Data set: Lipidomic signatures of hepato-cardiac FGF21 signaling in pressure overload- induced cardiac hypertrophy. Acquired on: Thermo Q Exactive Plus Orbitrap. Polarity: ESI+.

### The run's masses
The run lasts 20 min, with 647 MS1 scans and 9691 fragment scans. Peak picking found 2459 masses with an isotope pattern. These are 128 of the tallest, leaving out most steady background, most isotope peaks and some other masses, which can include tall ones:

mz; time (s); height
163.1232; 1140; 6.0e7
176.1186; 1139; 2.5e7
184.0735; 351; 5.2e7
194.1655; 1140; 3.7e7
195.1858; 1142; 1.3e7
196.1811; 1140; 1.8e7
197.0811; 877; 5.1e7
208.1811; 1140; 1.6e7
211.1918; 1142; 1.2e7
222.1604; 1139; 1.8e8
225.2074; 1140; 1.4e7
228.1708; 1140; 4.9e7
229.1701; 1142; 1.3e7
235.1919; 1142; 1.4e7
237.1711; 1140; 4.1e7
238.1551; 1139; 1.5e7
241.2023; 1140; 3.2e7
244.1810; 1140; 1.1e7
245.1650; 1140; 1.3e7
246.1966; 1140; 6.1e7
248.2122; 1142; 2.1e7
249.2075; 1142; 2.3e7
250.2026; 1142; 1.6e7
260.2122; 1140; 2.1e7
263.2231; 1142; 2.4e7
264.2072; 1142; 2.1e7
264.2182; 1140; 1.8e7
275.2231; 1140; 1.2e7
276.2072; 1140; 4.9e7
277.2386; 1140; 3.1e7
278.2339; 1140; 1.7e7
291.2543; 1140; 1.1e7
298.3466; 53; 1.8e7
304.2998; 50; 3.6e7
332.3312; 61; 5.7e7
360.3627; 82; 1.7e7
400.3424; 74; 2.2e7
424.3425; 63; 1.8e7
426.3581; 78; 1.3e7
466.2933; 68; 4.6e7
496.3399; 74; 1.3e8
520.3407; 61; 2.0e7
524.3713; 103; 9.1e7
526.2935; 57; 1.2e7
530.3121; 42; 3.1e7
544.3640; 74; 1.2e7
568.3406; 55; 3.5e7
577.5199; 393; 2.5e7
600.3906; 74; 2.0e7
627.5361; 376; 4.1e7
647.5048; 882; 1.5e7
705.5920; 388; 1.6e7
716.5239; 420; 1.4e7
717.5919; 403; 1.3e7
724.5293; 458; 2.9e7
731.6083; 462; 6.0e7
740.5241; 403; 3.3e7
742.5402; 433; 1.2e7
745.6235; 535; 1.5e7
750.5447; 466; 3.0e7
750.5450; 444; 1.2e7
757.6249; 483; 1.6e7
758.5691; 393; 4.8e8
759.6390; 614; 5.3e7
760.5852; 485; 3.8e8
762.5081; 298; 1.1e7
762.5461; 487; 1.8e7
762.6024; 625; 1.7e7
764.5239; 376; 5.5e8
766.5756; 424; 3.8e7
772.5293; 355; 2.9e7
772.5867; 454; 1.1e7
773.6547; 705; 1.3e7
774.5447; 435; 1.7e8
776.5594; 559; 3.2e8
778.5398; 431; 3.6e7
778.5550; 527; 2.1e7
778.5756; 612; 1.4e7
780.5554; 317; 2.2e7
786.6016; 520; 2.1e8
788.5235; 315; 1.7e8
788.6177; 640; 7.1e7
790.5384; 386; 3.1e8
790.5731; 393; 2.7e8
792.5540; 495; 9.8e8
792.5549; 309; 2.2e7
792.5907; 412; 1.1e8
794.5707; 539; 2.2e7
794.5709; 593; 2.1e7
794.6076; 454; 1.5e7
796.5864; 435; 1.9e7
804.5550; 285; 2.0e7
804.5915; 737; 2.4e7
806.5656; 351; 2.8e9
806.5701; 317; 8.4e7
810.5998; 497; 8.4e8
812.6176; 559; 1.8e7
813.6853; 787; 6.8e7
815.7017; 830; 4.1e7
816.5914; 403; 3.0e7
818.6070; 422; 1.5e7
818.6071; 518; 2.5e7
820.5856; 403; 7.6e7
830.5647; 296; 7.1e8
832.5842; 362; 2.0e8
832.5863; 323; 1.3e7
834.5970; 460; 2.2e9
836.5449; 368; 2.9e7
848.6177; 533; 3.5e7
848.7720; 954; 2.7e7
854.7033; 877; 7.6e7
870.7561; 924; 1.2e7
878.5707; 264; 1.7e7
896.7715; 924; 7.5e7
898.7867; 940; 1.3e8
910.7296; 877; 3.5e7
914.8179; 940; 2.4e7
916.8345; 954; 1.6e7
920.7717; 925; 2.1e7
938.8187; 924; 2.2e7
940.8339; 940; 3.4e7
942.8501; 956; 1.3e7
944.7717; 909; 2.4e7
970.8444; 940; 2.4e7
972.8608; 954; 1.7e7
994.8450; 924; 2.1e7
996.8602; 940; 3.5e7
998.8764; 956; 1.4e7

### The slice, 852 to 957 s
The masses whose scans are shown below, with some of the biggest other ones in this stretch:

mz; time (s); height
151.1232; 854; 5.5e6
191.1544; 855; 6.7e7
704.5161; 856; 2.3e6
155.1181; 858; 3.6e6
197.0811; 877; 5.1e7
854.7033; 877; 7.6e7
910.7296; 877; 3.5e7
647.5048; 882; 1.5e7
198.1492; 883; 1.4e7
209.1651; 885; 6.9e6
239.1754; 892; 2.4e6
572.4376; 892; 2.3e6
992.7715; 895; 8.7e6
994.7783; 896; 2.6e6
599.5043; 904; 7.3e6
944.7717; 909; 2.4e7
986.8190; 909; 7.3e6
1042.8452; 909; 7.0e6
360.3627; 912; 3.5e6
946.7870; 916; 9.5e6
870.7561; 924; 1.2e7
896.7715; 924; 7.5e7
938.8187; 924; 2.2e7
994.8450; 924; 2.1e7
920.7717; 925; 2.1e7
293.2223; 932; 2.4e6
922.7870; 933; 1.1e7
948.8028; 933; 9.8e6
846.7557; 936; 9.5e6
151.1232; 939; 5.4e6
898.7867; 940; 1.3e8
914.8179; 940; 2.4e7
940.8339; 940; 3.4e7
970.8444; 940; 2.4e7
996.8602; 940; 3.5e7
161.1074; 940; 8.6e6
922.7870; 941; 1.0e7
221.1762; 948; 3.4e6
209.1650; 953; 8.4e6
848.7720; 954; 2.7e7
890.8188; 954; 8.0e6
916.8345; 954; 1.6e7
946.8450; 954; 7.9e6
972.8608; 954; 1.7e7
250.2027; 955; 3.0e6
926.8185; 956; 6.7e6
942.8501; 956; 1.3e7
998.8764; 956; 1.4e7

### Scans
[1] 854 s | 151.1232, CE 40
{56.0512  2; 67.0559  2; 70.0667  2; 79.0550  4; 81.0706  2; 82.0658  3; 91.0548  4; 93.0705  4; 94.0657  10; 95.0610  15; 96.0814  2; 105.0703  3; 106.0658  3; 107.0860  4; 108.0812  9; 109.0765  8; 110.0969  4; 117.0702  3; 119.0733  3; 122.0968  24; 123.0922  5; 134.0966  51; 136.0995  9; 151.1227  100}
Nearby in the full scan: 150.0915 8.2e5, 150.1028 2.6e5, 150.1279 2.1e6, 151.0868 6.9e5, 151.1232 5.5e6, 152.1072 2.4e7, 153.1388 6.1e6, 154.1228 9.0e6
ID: C9H15N2+; most likely C9H14N2 as [M+H]+. No structure assigned.
Peaks: 79.0550 C6H7+ (C3H8N2 lost); 81.0706 C6H9+ (C3H6N2 lost); 82.0658 C5H8N+ (C4H7N lost); 91.0548 C7H7+ (C2H8N2 lost); 93.0705 C7H9+ (C2H6N2 lost); 94.0657 C6H8N+ (C3H7N lost); 95.0610 C5H7N2+ (C4H8 lost); 96.0814 C6H10N+ (C3H5N lost); 105.0703 C8H9+ (CH6N2 lost); 106.0658 C7H8N+ (C2H7N lost); 107.0860 C8H11+ (CH4N2 lost); 108.0812 C7H10N+ (C2H5N lost); 109.0765 C6H9N2+ (C3H6 lost); 110.0969 C7H12N+ (C2H3N lost); 123.0922 C7H11N2+ (C2H4 lost); 151.1227 precursor

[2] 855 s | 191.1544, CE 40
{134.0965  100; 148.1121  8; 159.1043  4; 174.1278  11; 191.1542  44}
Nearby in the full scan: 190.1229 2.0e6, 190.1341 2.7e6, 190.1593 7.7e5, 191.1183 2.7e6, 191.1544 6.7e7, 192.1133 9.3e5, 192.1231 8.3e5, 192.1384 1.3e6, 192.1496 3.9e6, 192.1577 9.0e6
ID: Tentative composition C12H19N2+. Another ion of the same compound would help confirm this.
Peaks: 148.1121 C10H14N+ (C2H5N lost); 174.1278 C12H16N+ (NH3 lost); 191.1542 precursor

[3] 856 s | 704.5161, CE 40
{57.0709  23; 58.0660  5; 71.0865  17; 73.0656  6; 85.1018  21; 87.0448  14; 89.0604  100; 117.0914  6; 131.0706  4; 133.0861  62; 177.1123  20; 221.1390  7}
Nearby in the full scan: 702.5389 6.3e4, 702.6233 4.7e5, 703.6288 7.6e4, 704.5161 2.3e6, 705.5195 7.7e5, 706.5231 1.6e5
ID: Tentatively CCCCCCCCCCOCCOCCOCCOCCOCCOCCOCCOCCOCCOCCOCCOCCO or a related isomer (C34H70O13, [M+NH4]+).
Peaks: 57.0709 C4H9+; 71.0865 C5H11+; 73.0656 C4H9O+; 85.1018 C6H13+; 87.0448 C4H7O2+; 89.0604 C4H9O2+; 117.0914 C6H13O2+; 131.0706 C6H11O3+; 133.0861 C6H13O3+; 177.1123 C8H17O4+; 221.1390 C10H21O5+
Structure candidates for C34H70O13 [M+NH4]+, most likely first: CCCCCCCCCCOCCOCCOCCOCCOCCOCCOCCOCCOCCOCCOCCOCCO: 35%; other: 65%

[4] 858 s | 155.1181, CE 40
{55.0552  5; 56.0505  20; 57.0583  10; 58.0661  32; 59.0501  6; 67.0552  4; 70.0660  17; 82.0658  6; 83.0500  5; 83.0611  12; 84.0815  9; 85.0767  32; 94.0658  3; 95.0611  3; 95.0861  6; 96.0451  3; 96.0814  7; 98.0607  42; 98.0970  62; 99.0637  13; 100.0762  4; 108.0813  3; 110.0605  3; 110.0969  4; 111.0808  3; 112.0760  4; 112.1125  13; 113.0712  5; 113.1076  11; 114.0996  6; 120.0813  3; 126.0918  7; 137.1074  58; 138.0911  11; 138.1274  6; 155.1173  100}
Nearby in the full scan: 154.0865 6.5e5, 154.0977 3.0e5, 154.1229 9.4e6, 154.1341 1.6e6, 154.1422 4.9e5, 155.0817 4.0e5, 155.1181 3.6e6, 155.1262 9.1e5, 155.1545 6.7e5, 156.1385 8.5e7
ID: C8H15N2O+; most likely C8H14N2O as [M+H]+. No structure assigned.
Peaks: 55.0552 C4H7+ (C4H8N2O lost); 56.0505 C3H6N+ (C5H9NO lost); 58.0661 C3H8N+ (C5H7NO lost); 59.0501 C3H7O+ (C5H8N2 lost); 67.0552 C5H7+ (C3H8N2O lost); 70.0660 C4H8N+ (C4H7NO lost); 82.0658 C5H8N+ (C3H7NO lost); 83.0500 C5H7O+ (C3H8N2 lost); 83.0611 C4H7N2+ (C4H8O lost); 84.0815 C5H10N+ (C3H5NO lost); 85.0767 C4H9N2+ (C4H6O lost); 94.0658 C6H8N+ (C2H7NO lost); 95.0611 C5H7N2+ (C3H8O lost); 95.0861 C7H11+ (CH4N2O lost); 96.0451 C5H6NO+ (C3H9N lost); 96.0814 C6H10N+ (C2H5NO lost); 98.0607 C5H8NO+ (C3H7N lost); 98.0970 C6H12N+ (C2H3NO lost); 100.0762 C5H10NO+ (C3H5N lost); 108.0813 C7H10N+ (CH5NO lost); 110.0605 C6H8NO+ (C2H7N lost); 110.0969 C7H12N+ (CH3NO lost); 111.0808 C7H11O+ (CH4N2 lost); 112.0760 C6H10NO+ (C2H5N lost); 112.1125 C7H14N+ (HNCO lost); 113.0712 C5H9N2O+ (C3H6 lost); 113.1076 C6H13N2+ (C2H2O lost); 126.0918 C7H12NO+ (CH3N lost); 137.1074 C8H13N2+ (H2O lost); 155.1173 precursor

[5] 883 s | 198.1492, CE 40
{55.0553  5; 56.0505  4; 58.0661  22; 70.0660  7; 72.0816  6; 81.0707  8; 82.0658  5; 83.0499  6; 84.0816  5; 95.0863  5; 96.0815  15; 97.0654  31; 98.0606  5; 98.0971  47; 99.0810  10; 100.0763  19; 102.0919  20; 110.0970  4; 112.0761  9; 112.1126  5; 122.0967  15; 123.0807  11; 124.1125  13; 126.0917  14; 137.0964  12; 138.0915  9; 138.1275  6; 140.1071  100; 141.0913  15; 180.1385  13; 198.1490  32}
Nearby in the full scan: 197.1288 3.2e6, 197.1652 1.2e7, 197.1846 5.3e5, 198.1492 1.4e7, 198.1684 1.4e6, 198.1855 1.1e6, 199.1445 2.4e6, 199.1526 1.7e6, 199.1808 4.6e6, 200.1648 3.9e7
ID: C11H20NO2+; most likely C11H19NO2 as [M+H]+. No structure assigned.
Peaks: 55.0553 C4H7+ (C7H13NO2 lost); 56.0505 C3H6N+ (C8H14O2 lost); 58.0661 C3H8N+ (C8H12O2 lost); 70.0660 C4H8N+ (C7H12O2 lost); 72.0816 C4H10N+ (C7H10O2 lost); 81.0707 C6H9+ (C5H11NO2 lost); 82.0658 C5H8N+ (C6H12O2 lost); 83.0499 C5H7O+ (C6H13NO lost); 84.0816 C5H10N+ (C6H10O2 lost); 95.0863 C7H11+ (C4H9NO2 lost); 96.0815 C6H10N+ (C5H10O2 lost); 97.0654 C6H9O+ (C5H11NO lost); 98.0606 C5H8NO+ (C6H12O lost); 98.0971 C6H12N+ (C5H8O2 lost); 99.0810 C6H11O+ (C5H9NO lost); 100.0763 C5H10NO+ (C6H10O lost); 102.0919 C5H12NO+ (C6H8O lost); 110.0970 C7H12N+ (C4H8O2 lost); 112.0761 C6H10NO+ (C5H10O lost); 112.1126 C7H14N+ (C4H6O2 lost); 123.0807 C8H11O+ (C3H9NO lost); 124.1125 C8H14N+ (C3H6O2 lost); 126.0917 C7H12NO+ (C4H8O lost); 137.0964 C9H13O+ (C2H7NO lost); 138.0915 C8H12NO+ (C3H8O lost); 140.1071 C8H14NO+ (C3H6O lost); 141.0913 C8H13O2+ (C3H7N lost); 180.1385 C11H18NO+ (H2O lost); 198.1490 precursor

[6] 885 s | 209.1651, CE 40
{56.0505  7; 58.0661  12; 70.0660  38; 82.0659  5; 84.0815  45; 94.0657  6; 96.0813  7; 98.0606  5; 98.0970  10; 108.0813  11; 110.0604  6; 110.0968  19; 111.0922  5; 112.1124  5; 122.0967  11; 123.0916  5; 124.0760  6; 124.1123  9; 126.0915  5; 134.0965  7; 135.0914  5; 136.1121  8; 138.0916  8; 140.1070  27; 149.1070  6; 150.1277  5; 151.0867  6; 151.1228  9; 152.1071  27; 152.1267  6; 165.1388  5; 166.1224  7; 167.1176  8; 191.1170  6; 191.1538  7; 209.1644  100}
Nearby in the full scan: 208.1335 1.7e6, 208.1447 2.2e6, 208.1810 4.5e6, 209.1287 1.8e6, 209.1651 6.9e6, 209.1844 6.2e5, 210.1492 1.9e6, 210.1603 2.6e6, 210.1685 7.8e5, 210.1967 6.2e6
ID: By mass alone: 124.1123 C8H14N+, 124.0760 C7H10NO+, 112.1124 C7H14N+, 111.0922 C6H11N2+, 110.0968 C7H12N+, 110.0604 C6H8NO+, 108.0813 C7H10N+, 98.0970 C6H12N+, 98.0606 C5H8NO+, 96.0813 C6H10N+, 94.0657 C6H8N+, 84.0815 C5H10N+, 82.0659 C5H8N+, 70.0660 C4H8N+. Often a marker: 84.0815 (lysine or pipecolate immonium), 70.0660 (proline immonium); isomers are possible.

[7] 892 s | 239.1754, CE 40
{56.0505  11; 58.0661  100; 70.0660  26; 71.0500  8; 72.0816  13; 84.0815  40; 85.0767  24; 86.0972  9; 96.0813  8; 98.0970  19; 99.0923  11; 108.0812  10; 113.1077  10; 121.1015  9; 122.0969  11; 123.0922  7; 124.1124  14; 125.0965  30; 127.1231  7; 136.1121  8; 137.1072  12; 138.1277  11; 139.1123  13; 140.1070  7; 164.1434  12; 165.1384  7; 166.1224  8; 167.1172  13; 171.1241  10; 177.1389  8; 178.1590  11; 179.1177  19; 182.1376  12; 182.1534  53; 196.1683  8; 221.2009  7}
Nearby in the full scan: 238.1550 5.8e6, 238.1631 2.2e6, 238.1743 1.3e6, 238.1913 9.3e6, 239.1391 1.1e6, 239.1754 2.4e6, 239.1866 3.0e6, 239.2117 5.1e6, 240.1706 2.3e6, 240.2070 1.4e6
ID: Tentative composition C13H23N2O2+. Another ion of the same compound would help confirm this. The spectrum may be mixed.
Peaks: 56.0505 C3H6N+ (C10H17NO2 lost); 58.0661 C3H8N+ (C10H15NO2 lost); 70.0660 C4H8N+ (C9H15NO2 lost); 71.0500 C4H7O+ (C9H16N2O lost); 72.0816 C4H10N+ (C9H13NO2 lost); 84.0815 C5H10N+ (C8H13NO2 lost); 85.0767 C4H9N2+ (C9H14O2 lost); 86.0972 C5H12N+ (C8H11NO2 lost); 96.0813 C6H10N+ (C7H13NO2 lost); 98.0970 C6H12N+ (C7H11NO2 lost); 99.0923 C5H11N2+ (C8H12O2 lost); 108.0812 C7H10N+ (C6H13NO2 lost); 113.1077 C6H13N2+ (C7H10O2 lost); 121.1015 C9H13+ (C4H10N2O2 lost); 123.0922 C7H11N2+ (C6H12O2 lost); 124.1124 C8H14N+ (C5H9NO2 lost); 125.0965 C8H13O+ (C5H10N2O lost); 127.1231 C7H15N2+ (C6H8O2 lost); 136.1121 C9H14N+ (C4H9NO2 lost); 137.1072 C8H13N2+ (C5H10O2 lost); 138.1277 C9H16N+ (C4H7NO2 lost); 139.1123 C9H15O+ (C4H8N2O lost); 140.1070 C8H14NO+ (C5H9NO lost); 164.1434 C11H18N+ (C2H5NO2 lost); 177.1389 C11H17N2+ (C2H6O2 lost)

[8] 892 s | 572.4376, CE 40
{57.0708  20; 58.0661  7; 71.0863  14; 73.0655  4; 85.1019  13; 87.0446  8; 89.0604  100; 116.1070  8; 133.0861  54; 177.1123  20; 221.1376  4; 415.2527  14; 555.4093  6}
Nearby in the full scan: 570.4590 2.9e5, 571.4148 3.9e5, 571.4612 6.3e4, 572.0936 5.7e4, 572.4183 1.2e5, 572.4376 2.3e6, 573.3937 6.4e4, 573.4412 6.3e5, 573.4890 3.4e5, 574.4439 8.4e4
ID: Tentatively CCCCCCCCCCOCCOCCOCCOCCOCCOCCOCCOCCOCCO or a related isomer (C28H58O10, [M+NH4]+).
Peaks: 57.0708 C4H9+; 71.0863 C5H11+; 73.0655 C4H9O+; 85.1019 C6H13+; 87.0446 C4H7O2+; 89.0604 C4H9O2+; 133.0861 C6H13O3+; 177.1123 C8H17O4+

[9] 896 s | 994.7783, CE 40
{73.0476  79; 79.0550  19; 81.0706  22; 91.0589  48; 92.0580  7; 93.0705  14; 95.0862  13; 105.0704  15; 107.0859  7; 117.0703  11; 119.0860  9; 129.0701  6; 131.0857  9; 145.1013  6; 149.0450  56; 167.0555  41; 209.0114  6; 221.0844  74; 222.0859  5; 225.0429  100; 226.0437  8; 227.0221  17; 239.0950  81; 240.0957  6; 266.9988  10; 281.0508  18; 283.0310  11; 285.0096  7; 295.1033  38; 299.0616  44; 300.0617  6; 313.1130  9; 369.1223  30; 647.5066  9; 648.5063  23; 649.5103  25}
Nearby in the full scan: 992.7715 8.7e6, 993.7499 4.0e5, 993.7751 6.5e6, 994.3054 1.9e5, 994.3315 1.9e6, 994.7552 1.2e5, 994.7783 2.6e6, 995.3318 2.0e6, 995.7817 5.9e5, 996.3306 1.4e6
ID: By mass alone: 131.0857 C10H11+, 129.0701 C10H9+, 119.0860 C9H11+, 117.0703 C9H9+, 107.0859 C8H11+, 105.0704 C8H9+, 95.0862 C7H11+, 93.0705 C7H9+, 81.0706 C6H9+, 79.0550 C6H7+.

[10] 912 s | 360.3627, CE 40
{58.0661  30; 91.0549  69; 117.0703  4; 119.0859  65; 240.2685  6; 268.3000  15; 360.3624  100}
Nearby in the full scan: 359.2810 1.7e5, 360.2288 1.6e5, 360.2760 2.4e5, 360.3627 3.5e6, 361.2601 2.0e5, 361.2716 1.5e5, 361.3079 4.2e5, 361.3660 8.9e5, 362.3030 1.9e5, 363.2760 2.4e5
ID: By mass alone: 119.0859 C9H11+, 117.0703 C9H9+, 91.0549 C7H7+. Often a marker: 91.0549 (benzyl or tropylium); isomers are possible.

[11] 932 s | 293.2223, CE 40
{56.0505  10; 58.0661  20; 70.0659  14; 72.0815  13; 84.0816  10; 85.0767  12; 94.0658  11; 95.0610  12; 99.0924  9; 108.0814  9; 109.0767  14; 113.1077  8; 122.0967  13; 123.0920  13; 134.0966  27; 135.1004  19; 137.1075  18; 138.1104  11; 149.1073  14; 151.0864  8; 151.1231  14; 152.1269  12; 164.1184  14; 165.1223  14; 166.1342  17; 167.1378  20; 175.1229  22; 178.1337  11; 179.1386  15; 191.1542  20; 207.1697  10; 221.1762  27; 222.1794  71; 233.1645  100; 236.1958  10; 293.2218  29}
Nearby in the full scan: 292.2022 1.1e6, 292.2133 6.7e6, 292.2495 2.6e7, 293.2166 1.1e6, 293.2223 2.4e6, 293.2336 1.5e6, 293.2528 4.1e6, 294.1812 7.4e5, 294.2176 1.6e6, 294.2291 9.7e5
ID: By mass alone: 123.0920 C7H11N2+, 113.1077 C6H13N2+, 109.0767 C6H9N2+, 108.0814 C7H10N+, 99.0924 C5H11N2+, 95.0610 C5H7N2+, 94.0658 C6H8N+, 85.0767 C4H9N2+, 84.0816 C5H10N+, 72.0815 C4H10N+, 70.0659 C4H8N+. The spectrum may be mixed.

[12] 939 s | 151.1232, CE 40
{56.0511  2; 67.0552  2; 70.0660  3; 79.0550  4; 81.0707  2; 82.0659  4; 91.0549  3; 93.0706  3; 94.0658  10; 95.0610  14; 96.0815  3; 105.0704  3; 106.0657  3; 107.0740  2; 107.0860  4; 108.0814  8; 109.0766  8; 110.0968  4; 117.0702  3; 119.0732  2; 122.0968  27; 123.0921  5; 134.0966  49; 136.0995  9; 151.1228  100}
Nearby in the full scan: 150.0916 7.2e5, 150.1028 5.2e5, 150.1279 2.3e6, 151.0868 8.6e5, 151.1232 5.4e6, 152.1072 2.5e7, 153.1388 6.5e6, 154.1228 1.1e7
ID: C9H15N2+; most likely C9H14N2 as [M+H]+. No structure assigned.
Peaks: 67.0552 C5H7+ (C4H8N2 lost); 70.0660 C4H8N+ (C5H7N lost); 79.0550 C6H7+ (C3H8N2 lost); 81.0707 C6H9+ (C3H6N2 lost); 82.0659 C5H8N+ (C4H7N lost); 91.0549 C7H7+ (C2H8N2 lost); 93.0706 C7H9+ (C2H6N2 lost); 94.0658 C6H8N+ (C3H7N lost); 95.0610 C5H7N2+ (C4H8 lost); 96.0815 C6H10N+ (C3H5N lost); 105.0704 C8H9+ (CH6N2 lost); 106.0657 C7H8N+ (C2H7N lost); 107.0860 C8H11+ (CH4N2 lost); 108.0814 C7H10N+ (C2H5N lost); 109.0766 C6H9N2+ (C3H6 lost); 110.0968 C7H12N+ (C2H3N lost); 123.0921 C7H11N2+ (C2H4 lost); 151.1228 precursor

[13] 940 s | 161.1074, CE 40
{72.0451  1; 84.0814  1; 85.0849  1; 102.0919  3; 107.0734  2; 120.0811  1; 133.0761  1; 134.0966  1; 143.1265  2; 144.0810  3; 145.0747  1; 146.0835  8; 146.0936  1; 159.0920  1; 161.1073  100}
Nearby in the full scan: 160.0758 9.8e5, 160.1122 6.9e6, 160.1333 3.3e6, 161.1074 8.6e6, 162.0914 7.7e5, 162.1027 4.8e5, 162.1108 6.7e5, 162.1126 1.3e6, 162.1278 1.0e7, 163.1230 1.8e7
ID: Tentative composition C10H13N2+. The call may need more than this one scan.

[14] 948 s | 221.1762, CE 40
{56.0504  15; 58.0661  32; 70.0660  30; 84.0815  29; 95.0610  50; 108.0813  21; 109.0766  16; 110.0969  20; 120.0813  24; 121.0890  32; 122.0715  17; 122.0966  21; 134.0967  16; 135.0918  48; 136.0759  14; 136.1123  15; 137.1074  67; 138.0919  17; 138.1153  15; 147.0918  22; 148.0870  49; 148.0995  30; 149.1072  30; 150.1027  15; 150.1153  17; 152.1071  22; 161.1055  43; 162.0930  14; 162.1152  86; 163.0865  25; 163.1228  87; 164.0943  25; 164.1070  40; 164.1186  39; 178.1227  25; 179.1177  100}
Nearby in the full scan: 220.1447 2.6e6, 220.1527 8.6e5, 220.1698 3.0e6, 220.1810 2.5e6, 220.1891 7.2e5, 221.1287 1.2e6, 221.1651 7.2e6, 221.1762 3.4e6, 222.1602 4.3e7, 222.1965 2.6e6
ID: The ion is C12H21N4+. Another ion of the same compound would help confirm this. The spectrum may be mixed.
Peaks: 56.0504 C3H6N+ (C9H15N3 lost); 58.0661 C3H8N+ (C9H13N3 lost); 70.0660 C4H8N+ (C8H13N3 lost); 84.0815 C5H10N+ (C7H11N3 lost); 95.0610 C5H7N2+ (C7H14N2 lost); 108.0813 C7H10N+ (C5H11N3 lost); 109.0766 C6H9N2+ (C6H12N2 lost); 110.0969 C7H12N+ (C5H9N3 lost); 121.0890 C8H11N+•; 122.0715 C6H8N3+ (C6H13N lost); 136.0759 C6H8N4+•; 136.1123 C9H14N+ (C3H7N3 lost); 137.1074 C8H13N2+ (C4H8N2 lost); 147.0918 C9H11N2+ (C3H10N2 lost); 148.0870 C8H10N3+ (C4H11N lost); 148.0995 C9H12N2+•; 150.1027 C8H12N3+ (C4H9N lost); 150.1153 C9H14N2+•; 152.1071 C7H12N4+•; 162.1152 C10H14N2+•; 164.1070 C8H12N4+•; 164.1186 C9H14N3+ (C3H7N lost); 178.1227 C9H14N4+•

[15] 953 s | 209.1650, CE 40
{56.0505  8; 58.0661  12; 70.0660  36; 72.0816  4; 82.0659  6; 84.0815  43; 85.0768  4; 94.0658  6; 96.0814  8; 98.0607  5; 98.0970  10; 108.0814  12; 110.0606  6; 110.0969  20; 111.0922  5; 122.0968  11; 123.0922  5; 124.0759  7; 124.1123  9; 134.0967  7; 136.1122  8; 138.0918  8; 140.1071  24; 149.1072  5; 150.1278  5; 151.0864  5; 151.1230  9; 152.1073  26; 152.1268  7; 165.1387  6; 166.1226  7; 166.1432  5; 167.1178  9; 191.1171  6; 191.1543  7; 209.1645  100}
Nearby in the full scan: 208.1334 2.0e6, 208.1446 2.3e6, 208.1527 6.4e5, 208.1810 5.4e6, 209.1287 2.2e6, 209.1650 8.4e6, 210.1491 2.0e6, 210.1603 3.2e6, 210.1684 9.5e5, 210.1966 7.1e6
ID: Neutral losses: H2O to 191.1543, C3H6 to 167.1178. By mass alone: 138.0918 C8H12NO+, 124.1123 C8H14N+, 123.0922 C7H11N2+, 111.0922 C6H11N2+, 110.0969 C7H12N+, 110.0606 C6H8NO+, 108.0814 C7H10N+, 98.0970 C6H12N+, 98.0607 C5H8NO+, 96.0814 C6H10N+, 94.0658 C6H8N+, 85.0768 C4H9N2+, 84.0815 C5H10N+, 82.0659 C5H8N+, 72.0816 C4H10N+, 70.0660 C4H8N+. Often a marker: 84.0815 (lysine or pipecolate immonium), 70.0660 (proline immonium); isomers are possible.

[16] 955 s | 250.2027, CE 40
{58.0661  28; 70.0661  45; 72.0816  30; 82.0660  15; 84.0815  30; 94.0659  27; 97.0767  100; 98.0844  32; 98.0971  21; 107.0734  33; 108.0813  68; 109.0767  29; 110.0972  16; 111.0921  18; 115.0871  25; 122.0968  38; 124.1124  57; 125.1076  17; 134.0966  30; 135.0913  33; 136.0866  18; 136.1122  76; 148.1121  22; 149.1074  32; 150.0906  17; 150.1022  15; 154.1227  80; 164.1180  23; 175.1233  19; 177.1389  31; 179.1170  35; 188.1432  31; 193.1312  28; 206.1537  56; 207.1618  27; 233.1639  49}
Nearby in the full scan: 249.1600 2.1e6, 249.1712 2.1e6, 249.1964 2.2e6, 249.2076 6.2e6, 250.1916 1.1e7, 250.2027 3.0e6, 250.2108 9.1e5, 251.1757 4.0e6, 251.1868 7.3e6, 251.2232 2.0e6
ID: By mass alone: 125.1076 C7H13N2+, 111.0921 C6H11N2+, 109.0767 C6H9N2+, 97.0767 C5H9N2+, 72.0816 C4H10N+. The spectrum may be mixed.

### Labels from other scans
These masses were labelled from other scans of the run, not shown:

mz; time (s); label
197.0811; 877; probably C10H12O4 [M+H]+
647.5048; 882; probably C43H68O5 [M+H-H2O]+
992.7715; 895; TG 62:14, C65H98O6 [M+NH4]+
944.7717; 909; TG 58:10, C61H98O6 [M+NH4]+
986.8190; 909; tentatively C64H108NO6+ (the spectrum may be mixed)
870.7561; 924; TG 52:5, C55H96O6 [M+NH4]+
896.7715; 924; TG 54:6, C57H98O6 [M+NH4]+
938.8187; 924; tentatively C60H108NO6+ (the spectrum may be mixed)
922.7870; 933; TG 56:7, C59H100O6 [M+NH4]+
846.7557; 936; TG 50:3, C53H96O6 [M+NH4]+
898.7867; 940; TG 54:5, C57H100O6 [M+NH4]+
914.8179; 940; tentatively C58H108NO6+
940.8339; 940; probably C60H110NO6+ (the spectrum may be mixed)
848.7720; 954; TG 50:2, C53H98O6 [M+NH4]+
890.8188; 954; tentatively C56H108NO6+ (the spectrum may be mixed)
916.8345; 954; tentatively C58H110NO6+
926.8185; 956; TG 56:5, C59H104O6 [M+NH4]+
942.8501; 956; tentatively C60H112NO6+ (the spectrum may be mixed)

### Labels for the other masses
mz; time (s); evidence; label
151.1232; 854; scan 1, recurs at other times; probably C9H14N2 [M+H]+ (perhaps background, or a peak's tail)
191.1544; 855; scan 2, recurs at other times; tentatively C12H19N2+ (perhaps background, or a peak's tail)
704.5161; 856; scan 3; tentatively CCCCCCCCCCOCCOCCOCCOCCOCCOCCOCCOCCOCCOCCOCCOCCO or an isomer, C34H70O13 [M+NH4]+, usually a lab contaminant
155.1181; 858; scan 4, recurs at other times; probably C8H14N2O [M+H]+ (perhaps background, or a peak's tail)
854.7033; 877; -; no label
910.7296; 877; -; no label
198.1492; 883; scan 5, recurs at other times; probably C11H19NO2 [M+H]+ (perhaps background, or a peak's tail)
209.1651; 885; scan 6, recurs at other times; no label (perhaps background, or a peak's tail)
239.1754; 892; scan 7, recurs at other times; tentatively C13H23N2O2+ (the spectrum may be mixed) (perhaps background, or a peak's tail)
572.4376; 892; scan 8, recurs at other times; tentatively CCCCCCCCCCOCCOCCOCCOCCOCCOCCOCCOCCOCCO or an isomer, C28H58O10 [M+NH4]+, usually a lab contaminant (perhaps background, or a peak's tail)
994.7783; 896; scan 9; no label
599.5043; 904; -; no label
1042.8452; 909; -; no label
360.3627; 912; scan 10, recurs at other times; no label (perhaps background, or a peak's tail)
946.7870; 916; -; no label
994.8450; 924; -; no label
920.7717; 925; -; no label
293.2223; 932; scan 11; no label
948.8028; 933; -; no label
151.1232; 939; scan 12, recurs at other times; probably C9H14N2 [M+H]+ (perhaps background, or a peak's tail)
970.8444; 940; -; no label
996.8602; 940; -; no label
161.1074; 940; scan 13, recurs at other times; tentatively C10H13N2+ (perhaps background, or a peak's tail)
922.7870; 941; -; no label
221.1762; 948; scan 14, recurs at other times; probably C12H21N4+ (the spectrum may be mixed) (perhaps background, or a peak's tail)
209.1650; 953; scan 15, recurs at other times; no label (perhaps background, or a peak's tail)
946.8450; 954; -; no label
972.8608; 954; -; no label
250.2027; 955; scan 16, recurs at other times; no label (perhaps background, or a peak's tail)
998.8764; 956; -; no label